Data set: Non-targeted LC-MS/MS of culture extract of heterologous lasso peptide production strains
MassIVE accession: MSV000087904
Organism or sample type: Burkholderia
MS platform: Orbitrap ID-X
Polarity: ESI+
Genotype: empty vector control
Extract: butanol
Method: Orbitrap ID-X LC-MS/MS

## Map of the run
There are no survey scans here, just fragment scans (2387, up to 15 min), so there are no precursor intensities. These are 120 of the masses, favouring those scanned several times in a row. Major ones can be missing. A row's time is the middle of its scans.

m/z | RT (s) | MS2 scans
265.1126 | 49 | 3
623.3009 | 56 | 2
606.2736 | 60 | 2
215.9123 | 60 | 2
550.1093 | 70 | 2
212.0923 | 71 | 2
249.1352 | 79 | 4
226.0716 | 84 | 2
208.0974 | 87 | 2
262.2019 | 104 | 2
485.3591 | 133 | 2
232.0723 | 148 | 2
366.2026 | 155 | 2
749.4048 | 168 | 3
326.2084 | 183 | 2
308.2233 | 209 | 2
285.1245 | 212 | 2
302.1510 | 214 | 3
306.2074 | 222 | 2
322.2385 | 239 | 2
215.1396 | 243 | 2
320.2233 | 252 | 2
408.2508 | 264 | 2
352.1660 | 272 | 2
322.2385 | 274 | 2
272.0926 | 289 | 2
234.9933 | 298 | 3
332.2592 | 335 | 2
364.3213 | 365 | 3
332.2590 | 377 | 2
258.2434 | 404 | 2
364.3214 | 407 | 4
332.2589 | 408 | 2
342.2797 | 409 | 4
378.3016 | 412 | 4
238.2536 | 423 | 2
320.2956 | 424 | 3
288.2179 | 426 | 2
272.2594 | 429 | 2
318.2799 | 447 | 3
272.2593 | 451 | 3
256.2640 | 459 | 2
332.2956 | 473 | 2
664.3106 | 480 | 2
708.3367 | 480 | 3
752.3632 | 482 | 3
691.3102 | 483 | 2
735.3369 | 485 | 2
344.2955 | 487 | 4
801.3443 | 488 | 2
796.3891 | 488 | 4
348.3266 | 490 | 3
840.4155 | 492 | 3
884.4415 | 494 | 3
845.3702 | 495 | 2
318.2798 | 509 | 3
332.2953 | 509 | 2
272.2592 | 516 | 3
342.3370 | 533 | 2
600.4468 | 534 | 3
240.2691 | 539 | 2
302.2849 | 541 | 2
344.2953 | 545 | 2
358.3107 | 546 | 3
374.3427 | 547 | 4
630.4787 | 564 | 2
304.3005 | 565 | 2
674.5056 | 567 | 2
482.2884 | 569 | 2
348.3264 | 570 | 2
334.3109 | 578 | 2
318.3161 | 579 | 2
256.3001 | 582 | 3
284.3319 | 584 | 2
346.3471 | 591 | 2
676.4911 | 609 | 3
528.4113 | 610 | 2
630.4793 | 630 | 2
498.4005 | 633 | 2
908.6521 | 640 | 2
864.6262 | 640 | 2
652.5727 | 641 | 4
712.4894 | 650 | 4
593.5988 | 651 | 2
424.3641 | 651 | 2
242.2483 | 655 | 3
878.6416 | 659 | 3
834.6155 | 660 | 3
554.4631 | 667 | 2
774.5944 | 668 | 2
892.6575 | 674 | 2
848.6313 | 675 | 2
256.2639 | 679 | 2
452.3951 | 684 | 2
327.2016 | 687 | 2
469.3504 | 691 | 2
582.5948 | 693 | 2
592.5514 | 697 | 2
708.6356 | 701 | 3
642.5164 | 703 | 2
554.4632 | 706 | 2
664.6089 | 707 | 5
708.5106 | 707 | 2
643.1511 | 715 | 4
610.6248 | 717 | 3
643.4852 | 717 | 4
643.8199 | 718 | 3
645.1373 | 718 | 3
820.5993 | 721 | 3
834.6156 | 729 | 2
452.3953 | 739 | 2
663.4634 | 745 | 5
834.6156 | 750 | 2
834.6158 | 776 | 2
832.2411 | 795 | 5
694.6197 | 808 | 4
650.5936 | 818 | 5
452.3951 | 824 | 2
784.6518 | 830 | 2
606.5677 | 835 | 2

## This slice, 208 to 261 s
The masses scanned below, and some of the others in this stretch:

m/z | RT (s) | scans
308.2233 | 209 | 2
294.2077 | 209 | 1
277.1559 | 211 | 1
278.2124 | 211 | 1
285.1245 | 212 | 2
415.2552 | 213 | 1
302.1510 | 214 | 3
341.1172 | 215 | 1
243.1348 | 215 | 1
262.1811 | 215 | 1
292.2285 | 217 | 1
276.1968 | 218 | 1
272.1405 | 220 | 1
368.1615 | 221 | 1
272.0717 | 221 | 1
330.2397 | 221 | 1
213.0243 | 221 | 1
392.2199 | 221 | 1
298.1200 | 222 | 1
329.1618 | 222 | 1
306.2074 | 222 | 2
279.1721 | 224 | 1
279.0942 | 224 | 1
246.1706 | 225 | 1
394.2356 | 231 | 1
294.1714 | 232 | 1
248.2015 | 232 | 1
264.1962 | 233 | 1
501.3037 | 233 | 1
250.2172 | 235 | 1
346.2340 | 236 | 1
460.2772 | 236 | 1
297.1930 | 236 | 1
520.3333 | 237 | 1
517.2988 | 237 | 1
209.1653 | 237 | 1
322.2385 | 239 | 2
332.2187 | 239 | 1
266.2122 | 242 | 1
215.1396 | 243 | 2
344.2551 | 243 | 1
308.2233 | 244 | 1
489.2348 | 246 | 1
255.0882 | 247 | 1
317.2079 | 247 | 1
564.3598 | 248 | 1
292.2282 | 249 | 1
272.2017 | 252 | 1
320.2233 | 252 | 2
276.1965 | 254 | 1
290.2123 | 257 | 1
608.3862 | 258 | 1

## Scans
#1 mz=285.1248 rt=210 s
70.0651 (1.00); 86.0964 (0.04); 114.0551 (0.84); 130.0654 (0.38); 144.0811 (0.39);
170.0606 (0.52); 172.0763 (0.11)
Composition C16H17N2O3+; not identified further.
Assigned peaks:
  70.0651 C4H8N+
  114.0551 C5H8NO2+ loss of C11H9NO
  130.0654 C9H8N+ loss of C7H9NO3
  144.0811 C10H10N+ loss of C6H7NO3
  170.0606 C11H8NO+ loss of C5H9NO2
  172.0763 C11H10NO+ loss of C5H7NO2
Ranked candidates for C16H18N2O4 [M+H-H2O]+:
  O=C(O)C1CCCN1C(=O)C(O)Cc1c[nH]c2ccccc12 (in silico): 0.13
  something else: 0.87

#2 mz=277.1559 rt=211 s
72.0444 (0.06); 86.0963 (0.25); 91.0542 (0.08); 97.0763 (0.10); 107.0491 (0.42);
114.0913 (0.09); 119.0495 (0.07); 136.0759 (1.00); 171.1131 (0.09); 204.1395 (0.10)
Level 2: Cyclo(Tyr-Leu) | C15H20N2O3 | [M+H]+ | CC(C)CC1NC(=O)C(Cc2ccc(O)cc2)NC1=O A positional isomer or stereoisomer could give the same spectrum.
Assigned peaks:
  72.0444 C3H6NO+
  86.0963 C5H12N+ loss of C10H9NO3
  91.0542 C7H7+ loss of C8H14N2O3
  107.0491 C7H7O+ loss of C8H14N2O2
  114.0913 C6H12NO+ loss of C9H9NO2
  119.0495 C8H7O+ loss of C7H14N2O2
  136.0759 C8H10NO+ loss of C7H11NO2
  171.1131 C8H15N2O2+ loss of C7H6O

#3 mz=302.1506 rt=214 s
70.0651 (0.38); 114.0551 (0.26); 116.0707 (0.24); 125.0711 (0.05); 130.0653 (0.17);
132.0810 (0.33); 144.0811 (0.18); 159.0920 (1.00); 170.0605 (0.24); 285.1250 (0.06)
C16H19N3O3, [M+H]+: trp-pro or an isomer (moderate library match). NC(Cc1c[nH]c2ccccc12)C(=O)N1CCCC1C(=O)O.
Assigned peaks:
  132.0810 C9H10N+ loss of C7H10N2O3
  144.0811 C10H10N+ loss of C6H10N2O3
  159.0920 C10H11N2+ loss of C6H9NO3
  170.0605 C11H8NO+ loss of C5H12N2O2

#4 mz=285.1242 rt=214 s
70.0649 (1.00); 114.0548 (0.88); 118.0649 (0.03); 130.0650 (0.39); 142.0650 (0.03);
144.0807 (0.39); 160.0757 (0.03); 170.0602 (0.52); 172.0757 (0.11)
Comes out with scan 3, and the two masses fit one molecule, C16H19N3O3, as [M+H]+ there and [M+H-NH3]+ here. That would make the ion C16H17N2O3+.
Assigned peaks:
  70.0649 C4H8N+
  114.0548 C5H8NO2+ loss of C11H9NO
  130.0650 C9H8N+ loss of C7H9NO3
  144.0807 C10H10N+ loss of C6H7NO3
  170.0602 C11H8NO+ loss of C5H9NO2
  172.0757 C11H10NO+ loss of C5H7NO2
Ranked candidates for C16H18N2O4 [M+H-H2O]+:
  O=C(O)C1CCCN1C(=O)C(O)Cc1c[nH]c2ccccc12 (in silico): 0.13
  something else: 0.87

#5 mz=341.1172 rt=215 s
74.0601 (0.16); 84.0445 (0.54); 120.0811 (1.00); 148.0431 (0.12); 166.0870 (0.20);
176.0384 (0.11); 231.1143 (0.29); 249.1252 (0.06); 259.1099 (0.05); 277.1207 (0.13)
C15H21N2O5S+; most likely C15H20N2O5S as [M+H]+. No structure assigned.
Assigned peaks:
  74.0601 C3H8NO+
  84.0445 C4H6NO+
  120.0811 C8H10N+
  148.0431 C5H10NO2S+ loss of C10H11NO3
  166.0870 C9H12NO2+ loss of C6H9NO3S
  176.0384 C6H10NO3S+ loss of C9H11NO2
Ranked candidates for C15H20N2O5S [M+H]+:
  CS(=O)CCC(NC=O)C(=O)NC(Cc1ccccc1)C(=O)O (in silico): 0.21
  something else: 0.79

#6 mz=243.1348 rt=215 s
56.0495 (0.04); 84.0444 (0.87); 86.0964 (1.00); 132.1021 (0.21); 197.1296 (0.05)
Composition C11H19N2O4+; not identified further.
Assigned peaks:
  56.0495 C3H6N+ loss of C8H13NO4
  84.0444 C4H6NO+ loss of C7H13NO3
  86.0964 C5H12N+ loss of C6H7NO4
  132.1021 C6H14NO2+ loss of C5H5NO2

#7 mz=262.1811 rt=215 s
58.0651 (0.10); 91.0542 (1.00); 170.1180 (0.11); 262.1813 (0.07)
C16H24NO2+; most likely C16H24NO2 as [M]+. No structure assigned.
Assigned peaks:
  58.0651 C3H8N+
  91.0542 C7H7+ loss of C9H17NO2
  170.1180 C9H16NO2+ loss of C7H8
  262.1813 C16H24NO2+ (precursor)

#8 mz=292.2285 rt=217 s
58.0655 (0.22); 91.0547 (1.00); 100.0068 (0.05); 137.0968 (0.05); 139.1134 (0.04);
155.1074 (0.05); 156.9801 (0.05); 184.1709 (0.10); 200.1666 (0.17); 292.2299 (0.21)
Tentative composition C18H30NO2+. Possibly formed in the source.
Assigned peaks:
  58.0655 C3H8N+
  91.0547 C7H7+
  137.0968 C9H13O+ loss of C9H17NO
  155.1074 C9H15O2+ loss of C9H15N
  292.2299 C18H30NO2+ (precursor)

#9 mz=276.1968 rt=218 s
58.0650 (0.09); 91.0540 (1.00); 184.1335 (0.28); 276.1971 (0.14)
Composition C17H26NO2+; not identified further.
Assigned peaks:
  58.0650 C3H8N+
  91.0540 C7H7+ loss of C10H19NO2
  184.1335 C10H18NO2+ loss of C7H8
  276.1971 C17H26NO2+ (precursor)

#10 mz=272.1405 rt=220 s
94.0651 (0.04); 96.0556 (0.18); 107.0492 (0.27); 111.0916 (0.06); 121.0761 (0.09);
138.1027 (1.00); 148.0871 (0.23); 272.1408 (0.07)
Candidate ion formulas, none certain: C15H18N3O2+, score 0.48. Low-mass fragments fit 148.0871 C8H10N3+, 138.1027 C7H12N3+, 121.0761 C7H9N2+, 111.0916 C6H11N2+, 107.0492 C7H7O+, 96.0556 C4H6N3+.

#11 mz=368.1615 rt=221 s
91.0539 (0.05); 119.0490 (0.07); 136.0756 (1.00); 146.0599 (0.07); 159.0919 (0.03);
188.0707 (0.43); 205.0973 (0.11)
Likely YW dipeptide, NC(Cc1ccc(O)cc1)C(=O)NC(Cc1c[nH]c2ccccc12)C(=O)O or a close isomer (C20H21N3O4, [M+H]+).
Assigned peaks:
  91.0539 C7H7+
  119.0490 C8H7O+
  136.0756 C8H10NO+
  146.0599 C9H8NO+
  188.0707 C11H10NO2+ loss of C9H12N2O2
  205.0973 C11H13N2O2+ loss of C9H9NO2

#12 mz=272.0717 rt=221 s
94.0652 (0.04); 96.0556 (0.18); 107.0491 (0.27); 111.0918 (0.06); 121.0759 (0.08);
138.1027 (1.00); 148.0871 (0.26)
Candidate ion formulas, none certain: C12H16Cl2N3+, score 0.54. The first would be C12H15Cl2N3 as [M+H]+. Assuming C12H16Cl2N3+: fragment formulas: 148.0871 C8H10N3+, 138.1027 C7H12N3+, 121.0759 C7H9N2+, 111.0918 C6H11N2+, 96.0556 C4H6N3+.

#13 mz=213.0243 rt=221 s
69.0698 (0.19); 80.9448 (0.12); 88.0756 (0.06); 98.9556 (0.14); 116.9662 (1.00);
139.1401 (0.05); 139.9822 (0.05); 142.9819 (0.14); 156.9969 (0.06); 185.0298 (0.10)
Reads as inorganic or metal-containing ion.

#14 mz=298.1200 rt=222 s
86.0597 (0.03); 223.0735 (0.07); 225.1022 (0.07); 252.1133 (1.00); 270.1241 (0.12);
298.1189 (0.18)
Candidate ion formulas, none certain: C16H16N3O3+, score 0.69. The first would be C16H15N3O3 as [M+H]+. Assuming C16H16N3O3+: peaks explained: 270.1241 C15H16N3O2+, 252.1133 C15H14N3O+, 225.1022 C14H13N2O+. Losses from the precursor: CO to 270.1241, CH2O2 to 252.1133.

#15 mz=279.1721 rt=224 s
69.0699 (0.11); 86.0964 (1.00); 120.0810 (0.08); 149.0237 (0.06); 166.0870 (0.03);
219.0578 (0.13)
C15H23N2O3+; most likely C15H22N2O3 as [M+H]+. No structure assigned.
Assigned peaks:
  69.0699 C5H9+
  86.0964 C5H12N+ loss of C10H11NO3
  120.0810 C8H10N+ loss of C7H13NO3
  149.0237 C8H5O3+ loss of C7H18N2
Ranked candidates for C15H22N2O3 [M+H]+:
  H-Ile-Phe, CCC(C)C(N)C(=O)NC(Cc1ccccc1)C(=O)O: 0.17
  H-Leu-Phe-OH, CC(C)CC(N)C(=O)NC(Cc1ccccc1)C(=O)O: 0.06
  something else: 0.77

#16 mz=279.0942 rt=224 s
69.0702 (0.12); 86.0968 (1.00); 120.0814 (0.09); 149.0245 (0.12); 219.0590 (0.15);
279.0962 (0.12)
Candidate ion formulas, none certain: C8H15N4O7+, score 0.08. Low-mass fragments fit 86.0968 C5H12N+, 69.0702 C5H9+. Often a marker: 86.0968 (leucine or isoleucine immonium); isomers are possible.

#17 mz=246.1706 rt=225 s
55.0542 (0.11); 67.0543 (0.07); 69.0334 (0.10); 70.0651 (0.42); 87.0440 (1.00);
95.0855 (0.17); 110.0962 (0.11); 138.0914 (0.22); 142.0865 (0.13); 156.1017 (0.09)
Composition C12H24NO4+; not identified further.
Assigned peaks:
  55.0542 C4H7+ loss of C8H17NO4
  67.0543 C5H7+ loss of C7H17NO4
  69.0334 C4H5O+ loss of C8H19NO3
  70.0651 C4H8N+ loss of C8H16O4
  87.0440 C4H7O2+ loss of C8H17NO2
  95.0855 C7H11+ loss of C5H13NO4
  110.0962 C7H12N+ loss of C5H12O4
  142.0865 C7H12NO2+ loss of C5H12O2
  156.1017 C8H14NO2+ loss of C4H10O2

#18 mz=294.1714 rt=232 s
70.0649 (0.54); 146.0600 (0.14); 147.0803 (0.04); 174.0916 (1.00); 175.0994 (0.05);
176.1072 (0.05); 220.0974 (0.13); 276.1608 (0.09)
Tentative composition C16H24NO4+.
Assigned peaks:
  70.0649 C4H8N+
  146.0600 C9H8NO+ loss of C7H16O3
  174.0916 C11H12NO+ loss of C5H12O3
  176.1072 C11H14NO+ loss of C5H10O3
  220.0974 C12H14NO3+ loss of C4H10O

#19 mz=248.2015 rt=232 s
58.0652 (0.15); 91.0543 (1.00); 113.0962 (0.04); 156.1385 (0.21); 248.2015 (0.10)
C16H26NO+; most likely C16H26NO as [M]+. No structure assigned.
Assigned peaks:
  58.0652 C3H8N+ loss of C13H18O
  91.0543 C7H7+ loss of C9H19NO
  113.0962 C7H13O+ loss of C9H13N
  156.1385 C9H18NO+ loss of C7H8
  248.2015 C16H26NO+ (precursor)
Ranked candidates for C16H26NO [M]+:
  CC(=O)CCCCC[N+](C)(C)Cc1ccccc1 (in silico): 0.23
  something else: 0.77

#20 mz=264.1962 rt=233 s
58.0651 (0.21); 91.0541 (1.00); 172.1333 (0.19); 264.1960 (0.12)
C16H26NO2+; most likely C16H26NO2 as [M]+. No structure assigned. Likely class: Benzene and substituted derivatives.
Assigned peaks:
  58.0651 C3H8N+
  91.0541 C7H7+ loss of C9H19NO2
  172.1333 C9H18NO2+ loss of C7H8
  264.1960 C16H26NO2+ (precursor)
Ranked candidates for C16H26NO2 [M]+:
  C[N+](C)(CCCCCCC(=O)O)Cc1ccccc1 (in silico): 0.18
  something else: 0.82

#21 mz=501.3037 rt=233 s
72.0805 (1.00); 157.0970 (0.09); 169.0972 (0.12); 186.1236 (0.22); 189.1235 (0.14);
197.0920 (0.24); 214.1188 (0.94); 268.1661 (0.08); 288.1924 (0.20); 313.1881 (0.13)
Composition C22H41N6O7+; not identified further. Another ion of the same compound would help confirm this.
Assigned peaks:
  72.0805 C4H10N+
  157.0970 C7H13N2O2+
  169.0972 C8H13N2O2+
  186.1236 C8H16N3O2+
  189.1235 C8H17N2O3+
  197.0920 C9H13N2O3+
  214.1188 C9H16N3O3+
  268.1661 C13H22N3O3+
  288.1924 C13H26N3O4+
  313.1881 C16H27NO5+•

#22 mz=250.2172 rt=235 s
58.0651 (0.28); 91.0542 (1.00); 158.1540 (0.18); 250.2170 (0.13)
C16H28NO+; most likely C16H27NO as [M+H]+. No structure assigned.
Assigned peaks:
  58.0651 C3H8N+ loss of C13H20O
  91.0542 C7H7+ loss of C9H21NO
  158.1540 C9H20NO+ loss of C7H8
  250.2170 C16H28NO+ (precursor)

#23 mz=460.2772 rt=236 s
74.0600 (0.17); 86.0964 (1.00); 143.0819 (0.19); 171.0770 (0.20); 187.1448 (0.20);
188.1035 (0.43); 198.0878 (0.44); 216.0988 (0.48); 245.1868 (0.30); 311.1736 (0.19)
C20H38N5O7+; most likely C20H37N5O7 as [M+H]+. No structure assigned.
Assigned peaks:
  74.0600 C3H8NO+
  86.0964 C5H12N+
  143.0819 C6H11N2O2+
  171.0770 C7H11N2O3+
  187.1448 C9H19N2O2+
  188.1035 C7H14N3O3+
  198.0878 C8H12N3O3+
  245.1868 C12H25N2O3+

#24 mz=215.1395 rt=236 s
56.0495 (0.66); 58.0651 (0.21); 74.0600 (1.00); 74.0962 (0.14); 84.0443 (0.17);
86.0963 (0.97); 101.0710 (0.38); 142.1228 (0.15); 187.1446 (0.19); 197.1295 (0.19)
Composition C10H19N2O3+; not identified further.
Assigned peaks:
  56.0495 C3H6N+ loss of C7H13NO3
  58.0651 C3H8N+ loss of C7H11NO3
  74.0600 C3H8NO+ loss of C7H11NO2
  74.0962 C4H12N+ loss of C6H7NO3
  84.0443 C4H6NO+ loss of C6H13NO2
  86.0963 C5H12N+ loss of C5H7NO3
  101.0710 C4H9N2O+ loss of C6H10O2
  142.1228 C8H16NO+ loss of C2H3NO2
  187.1446 C9H19N2O2+ loss of CO

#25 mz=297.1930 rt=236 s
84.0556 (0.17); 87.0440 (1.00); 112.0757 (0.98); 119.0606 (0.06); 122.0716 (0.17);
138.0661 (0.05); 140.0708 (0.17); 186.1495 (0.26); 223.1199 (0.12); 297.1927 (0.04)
Candidate ion formulas, none certain: C14H25N4O3+, score 0.63. The first would be C14H24N4O3 as [M+H]+. Assuming C14H25N4O3+: fragment formulas: 186.1495 C10H20NO2+, 140.0708 C7H10NO2+, 138.0661 C6H8N3O+, 122.0716 C6H8N3+, 119.0606 C7H7N2+, 112.0757 C6H10NO+, 87.0440 C4H7O2+, 84.0556 C3H6N3+.

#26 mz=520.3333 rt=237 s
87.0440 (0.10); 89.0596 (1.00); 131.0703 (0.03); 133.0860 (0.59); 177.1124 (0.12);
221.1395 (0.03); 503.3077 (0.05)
Level 2: undecaethylene glycol | C22H46O12 | [M+NH4]+ | OCCOCCOCCOCCOCCOCCOCCOCCOCCOCCOCCO.
Assigned peaks:
  87.0440 C4H7O2+
  89.0596 C4H9O2+ (*CCOCCO)
  131.0703 C6H11O3+
  133.0860 C6H13O3+ (*CCOCCOCCO)
  177.1124 C8H17O4+ (*CCOCCOCCOCCO)
  503.3077 C22H47O12+ loss of NH3

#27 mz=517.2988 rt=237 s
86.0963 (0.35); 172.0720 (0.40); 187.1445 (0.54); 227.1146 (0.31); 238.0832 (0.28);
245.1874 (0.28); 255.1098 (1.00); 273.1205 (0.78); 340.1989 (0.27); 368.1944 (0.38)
C22H41N6O8+; most likely C22H40N6O8 as [M+H]+. No structure assigned.
Assigned peaks:
  86.0963 C5H12N+
  172.0720 C6H10N3O3+
  187.1445 C9H19N2O2+
  227.1146 C9H15N4O3+
  238.0832 C12H14O5+•
  255.1098 C12H17NO5+•
  273.1205 C12H19NO6+•

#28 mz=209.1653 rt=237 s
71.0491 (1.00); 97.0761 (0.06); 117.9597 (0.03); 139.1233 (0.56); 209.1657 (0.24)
C12H21N2O+; most likely C12H20N2O as [M+H]+. No structure assigned.
Assigned peaks:
  71.0491 C4H7O+ loss of C8H14N2
  97.0761 C5H9N2+ loss of C7H12O
  139.1233 C8H15N2+ loss of C4H6O
  209.1657 C12H21N2O+ (precursor)
Ranked candidates for C12H20N2O [M+H]+:
  CCc1c(C(C)C)ncn1CC1(O)CC1: 0.11
  something else: 0.89

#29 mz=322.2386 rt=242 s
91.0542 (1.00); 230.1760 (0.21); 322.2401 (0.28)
Composition C19H32NO3+; not identified further.
Assigned peaks:
  91.0542 C7H7+
  230.1760 C12H24NO3+ loss of C7H8
  322.2401 C19H32NO3+ (precursor)

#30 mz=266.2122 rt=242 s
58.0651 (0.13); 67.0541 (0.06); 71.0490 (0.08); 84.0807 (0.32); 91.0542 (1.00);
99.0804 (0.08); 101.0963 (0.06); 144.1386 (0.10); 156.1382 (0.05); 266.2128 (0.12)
Composition C16H28NO2+; not identified further.
Assigned peaks:
  58.0651 C3H8N+
  67.0541 C5H7+ loss of C11H21NO2
  71.0490 C4H7O+ loss of C12H21NO
  84.0807 C5H10N+ loss of C11H18O2
  91.0542 C7H7+ loss of C9H21NO2
  99.0804 C6H11O+ loss of C10H17NO
  101.0963 C6H13O+ loss of C10H15NO
  144.1386 C8H18NO+ loss of C8H10O
  156.1382 C9H18NO+ loss of C7H10O
  266.2128 C16H28NO2+ (precursor)
Ranked candidates for C16H28NO2 [M]+:
  COC(CCCC[N+](C)(C)Cc1ccccc1)OC (in silico): 0.12
  something else: 0.88

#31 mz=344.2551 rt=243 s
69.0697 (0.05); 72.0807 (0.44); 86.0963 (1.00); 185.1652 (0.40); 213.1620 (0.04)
C17H34N3O4+; most likely C17H33N3O4 as [M+H]+. No structure assigned.
Assigned peaks:
  69.0697 C5H9+
  72.0807 C4H10N+
  86.0963 C5H12N+
  185.1652 C10H21N2O+ loss of C7H13NO3
Ranked candidates for C17H33N3O4 [M+H]+:
  Val-Ile-Ile, CCC(C)C(NC(=O)C(NC(=O)C(N)C(C)C)C(C)CC)C(=O)O: 0.06
  Val-Ile-Leu, CCC(C)C(NC(=O)C(N)C(C)C)C(=O)NC(CC(C)C)C(=O)O: 0.04
  Val-Leu-Ile, CCC(C)C(NC(=O)C(CC(C)C)NC(=O)C(N)C(C)C)C(=O)O: 0.03
  something else: 0.87

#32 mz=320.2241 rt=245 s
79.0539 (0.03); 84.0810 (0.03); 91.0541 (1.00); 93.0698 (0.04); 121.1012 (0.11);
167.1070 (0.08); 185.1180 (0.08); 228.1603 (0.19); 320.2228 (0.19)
Composition C19H30NO3+; not identified further.
Assigned peaks:
  91.0541 C7H7+
  93.0698 C7H9+
  121.1012 C9H13+ loss of C10H17NO3
  167.1070 C10H15O2+ loss of C9H15NO
  185.1180 C10H17O3+ loss of C9H13N
  228.1603 C12H22NO3+ loss of C7H8
  320.2228 C19H30NO3+ (precursor)

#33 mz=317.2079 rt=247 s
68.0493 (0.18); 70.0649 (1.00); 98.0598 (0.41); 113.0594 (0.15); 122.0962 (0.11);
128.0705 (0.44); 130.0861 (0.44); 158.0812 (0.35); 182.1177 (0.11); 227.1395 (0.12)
C15H29N2O5+; most likely C15H28N2O5 as [M+H]+. No structure assigned. Likely class: Carboxylic acids and derivatives.
Assigned peaks:
  68.0493 C4H6N+
  70.0649 C4H8N+
  98.0598 C5H8NO+
  113.0594 C6H9O2+
  122.0962 C8H12N+ loss of C7H17NO5
  128.0705 C6H10NO2+ loss of C9H19NO3
  130.0861 C6H12NO2+ loss of C9H17NO3
  158.0812 C7H12NO3+ loss of C8H17NO2
  182.1177 C10H16NO2+ loss of C5H13NO3
  227.1395 C11H19N2O3+ loss of C4H10O2

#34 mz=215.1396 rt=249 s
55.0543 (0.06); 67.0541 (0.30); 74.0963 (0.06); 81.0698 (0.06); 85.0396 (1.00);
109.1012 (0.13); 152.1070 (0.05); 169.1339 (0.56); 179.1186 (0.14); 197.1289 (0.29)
C10H19N2O3+; most likely C10H18N2O3 as [M+H]+. No structure assigned.
Assigned peaks:
  55.0543 C4H7+ loss of C6H12N2O3
  67.0541 C5H7+ loss of C5H12N2O3
  74.0963 C4H12N+ loss of C6H7NO3
  81.0698 C6H9+ loss of C4H10N2O3
  85.0396 C3H5N2O+ loss of C7H14O2
  109.1012 C8H13+ loss of C2H6N2O3
  152.1070 C9H14NO+ loss of CH5NO2
  169.1339 C9H17N2O+ loss of CH2O2
  179.1186 C10H15N2O+ loss of 2 H2O
  197.1289 C10H17N2O2+ loss of H2O

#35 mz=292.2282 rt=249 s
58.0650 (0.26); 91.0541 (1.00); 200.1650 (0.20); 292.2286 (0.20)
C18H30NO2+; most likely C18H30NO2 as [M]+. No structure assigned.
Assigned peaks:
  58.0650 C3H8N+
  91.0541 C7H7+
  200.1650 C11H22NO2+ loss of C7H8
  292.2286 C18H30NO2+ (precursor)
Ranked candidates for C18H30NO2 [M]+:
  C[N+](C)(CCCCCCCCC(=O)O)Cc1ccccc1 (in silico): 0.13
  something else: 0.87

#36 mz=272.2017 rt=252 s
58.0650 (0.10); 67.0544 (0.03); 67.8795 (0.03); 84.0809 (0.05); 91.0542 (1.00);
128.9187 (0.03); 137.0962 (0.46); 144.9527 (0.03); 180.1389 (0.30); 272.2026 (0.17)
Composition C18H26NO+; not identified further.
Assigned peaks:
  58.0650 C3H8N+
  84.0809 C5H10N+ loss of C13H16O
  91.0542 C7H7+ loss of C11H19NO
  137.0962 C9H13O+ loss of C9H13N
  180.1389 C11H18NO+ loss of C7H8
  272.2026 C18H26NO+ (precursor)

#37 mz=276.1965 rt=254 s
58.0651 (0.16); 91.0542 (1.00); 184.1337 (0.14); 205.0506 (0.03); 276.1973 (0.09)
Composition C17H26NO2+; not identified further.
Assigned peaks:
  58.0651 C3H8N+
  91.0542 C7H7+ loss of C10H19NO2
  184.1337 C10H18NO2+ loss of C7H8
  276.1973 C17H26NO2+ (precursor)

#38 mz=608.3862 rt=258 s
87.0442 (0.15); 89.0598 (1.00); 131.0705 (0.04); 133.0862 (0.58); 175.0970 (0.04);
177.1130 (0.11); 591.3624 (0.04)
C26H54O14, [M+NH4]+: HO-PEG13-OH or an isomer (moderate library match). OCCOCCOCCOCCOCCOCCOCCOCCOCCOCCOCCOCCOCCO.
Assigned peaks:
  87.0442 C4H7O2+
  89.0598 C4H9O2+
  133.0862 C6H13O3+
  177.1130 C8H17O4+

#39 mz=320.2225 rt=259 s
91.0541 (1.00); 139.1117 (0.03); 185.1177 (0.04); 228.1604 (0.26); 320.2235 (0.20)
Composition C19H30NO3+; not identified further.
Assigned peaks:
  91.0541 C7H7+
  320.2235 C19H30NO3+ (precursor)

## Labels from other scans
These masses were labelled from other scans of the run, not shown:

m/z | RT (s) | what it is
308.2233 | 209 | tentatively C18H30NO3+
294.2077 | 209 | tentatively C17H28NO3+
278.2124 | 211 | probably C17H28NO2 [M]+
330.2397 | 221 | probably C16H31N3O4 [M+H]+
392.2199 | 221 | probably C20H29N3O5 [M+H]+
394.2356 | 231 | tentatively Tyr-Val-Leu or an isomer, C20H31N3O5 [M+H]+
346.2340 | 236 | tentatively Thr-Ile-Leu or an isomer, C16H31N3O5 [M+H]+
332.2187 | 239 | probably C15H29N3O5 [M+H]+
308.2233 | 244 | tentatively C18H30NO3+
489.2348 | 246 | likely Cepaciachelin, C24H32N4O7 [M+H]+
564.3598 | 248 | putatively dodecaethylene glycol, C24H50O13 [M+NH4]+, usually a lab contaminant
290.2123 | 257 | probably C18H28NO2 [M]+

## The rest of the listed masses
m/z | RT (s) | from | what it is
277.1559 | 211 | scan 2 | putatively Cyclo(Tyr-Leu) or an isomer, C15H20N2O3 [M+H]+
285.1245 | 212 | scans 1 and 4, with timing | probably [M+H-NH3]+ of the molecule that gives 302.1510 (tentatively trp-pro or an isomer)
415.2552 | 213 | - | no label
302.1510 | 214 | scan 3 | tentatively trp-pro or an isomer, C16H19N3O3 [M+H]+
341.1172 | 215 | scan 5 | probably C15H20N2O5S [M+H]+
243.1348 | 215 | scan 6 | C11H19N2O4+
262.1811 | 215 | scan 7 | probably C16H24NO2 [M]+
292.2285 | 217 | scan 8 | tentatively C18H30NO2+
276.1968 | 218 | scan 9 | C17H26NO2+
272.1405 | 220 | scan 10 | no label
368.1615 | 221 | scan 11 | likely YW dipeptide or an isomer, C20H21N3O4 [M+H]+
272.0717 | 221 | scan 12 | no label
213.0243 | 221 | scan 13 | probably an inorganic or metal-containing ion
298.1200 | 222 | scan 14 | no label
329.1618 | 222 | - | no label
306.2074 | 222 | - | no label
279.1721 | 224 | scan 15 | probably C15H22N2O3 [M+H]+
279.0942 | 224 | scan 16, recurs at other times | no label (perhaps background, or a peak's tail)
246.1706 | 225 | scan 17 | C12H24NO4+
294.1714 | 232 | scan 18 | tentatively C16H24NO4+
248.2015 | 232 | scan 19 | probably C16H26NO [M]+
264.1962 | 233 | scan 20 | probably C16H26NO2 [M]+
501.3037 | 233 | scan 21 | probably C22H41N6O7+
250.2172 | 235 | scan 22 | probably C16H27NO [M+H]+
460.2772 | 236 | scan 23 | probably C20H37N5O7 [M+H]+
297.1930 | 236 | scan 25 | no label
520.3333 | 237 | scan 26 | putatively undecaethylene glycol, C22H46O12 [M+NH4]+, usually a lab contaminant
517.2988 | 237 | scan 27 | probably C22H40N6O8 [M+H]+
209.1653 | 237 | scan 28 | probably C12H20N2O [M+H]+
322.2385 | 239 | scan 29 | C19H32NO3+
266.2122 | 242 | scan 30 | C16H28NO2+
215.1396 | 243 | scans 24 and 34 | probably C10H18N2O3 [M+H]+
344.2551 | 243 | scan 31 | probably C17H33N3O4 [M+H]+
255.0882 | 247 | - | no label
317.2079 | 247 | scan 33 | probably C15H28N2O5 [M+H]+
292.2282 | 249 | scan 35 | probably C18H30NO2 [M]+
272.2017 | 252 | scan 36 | C18H26NO+
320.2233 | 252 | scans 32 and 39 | C19H30NO3+
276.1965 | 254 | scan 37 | C17H26NO2+
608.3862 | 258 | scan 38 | tentatively HO-PEG13-OH or an isomer, C26H54O14 [M+NH4]+, usually a lab contaminant

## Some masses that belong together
- At 214 s, 2 masses probably come from one molecule, tentatively trp-pro or an isomer (C16H19N3O3): 302.1510 [M+H]+ and 285.1245 [M+H-NH3]+.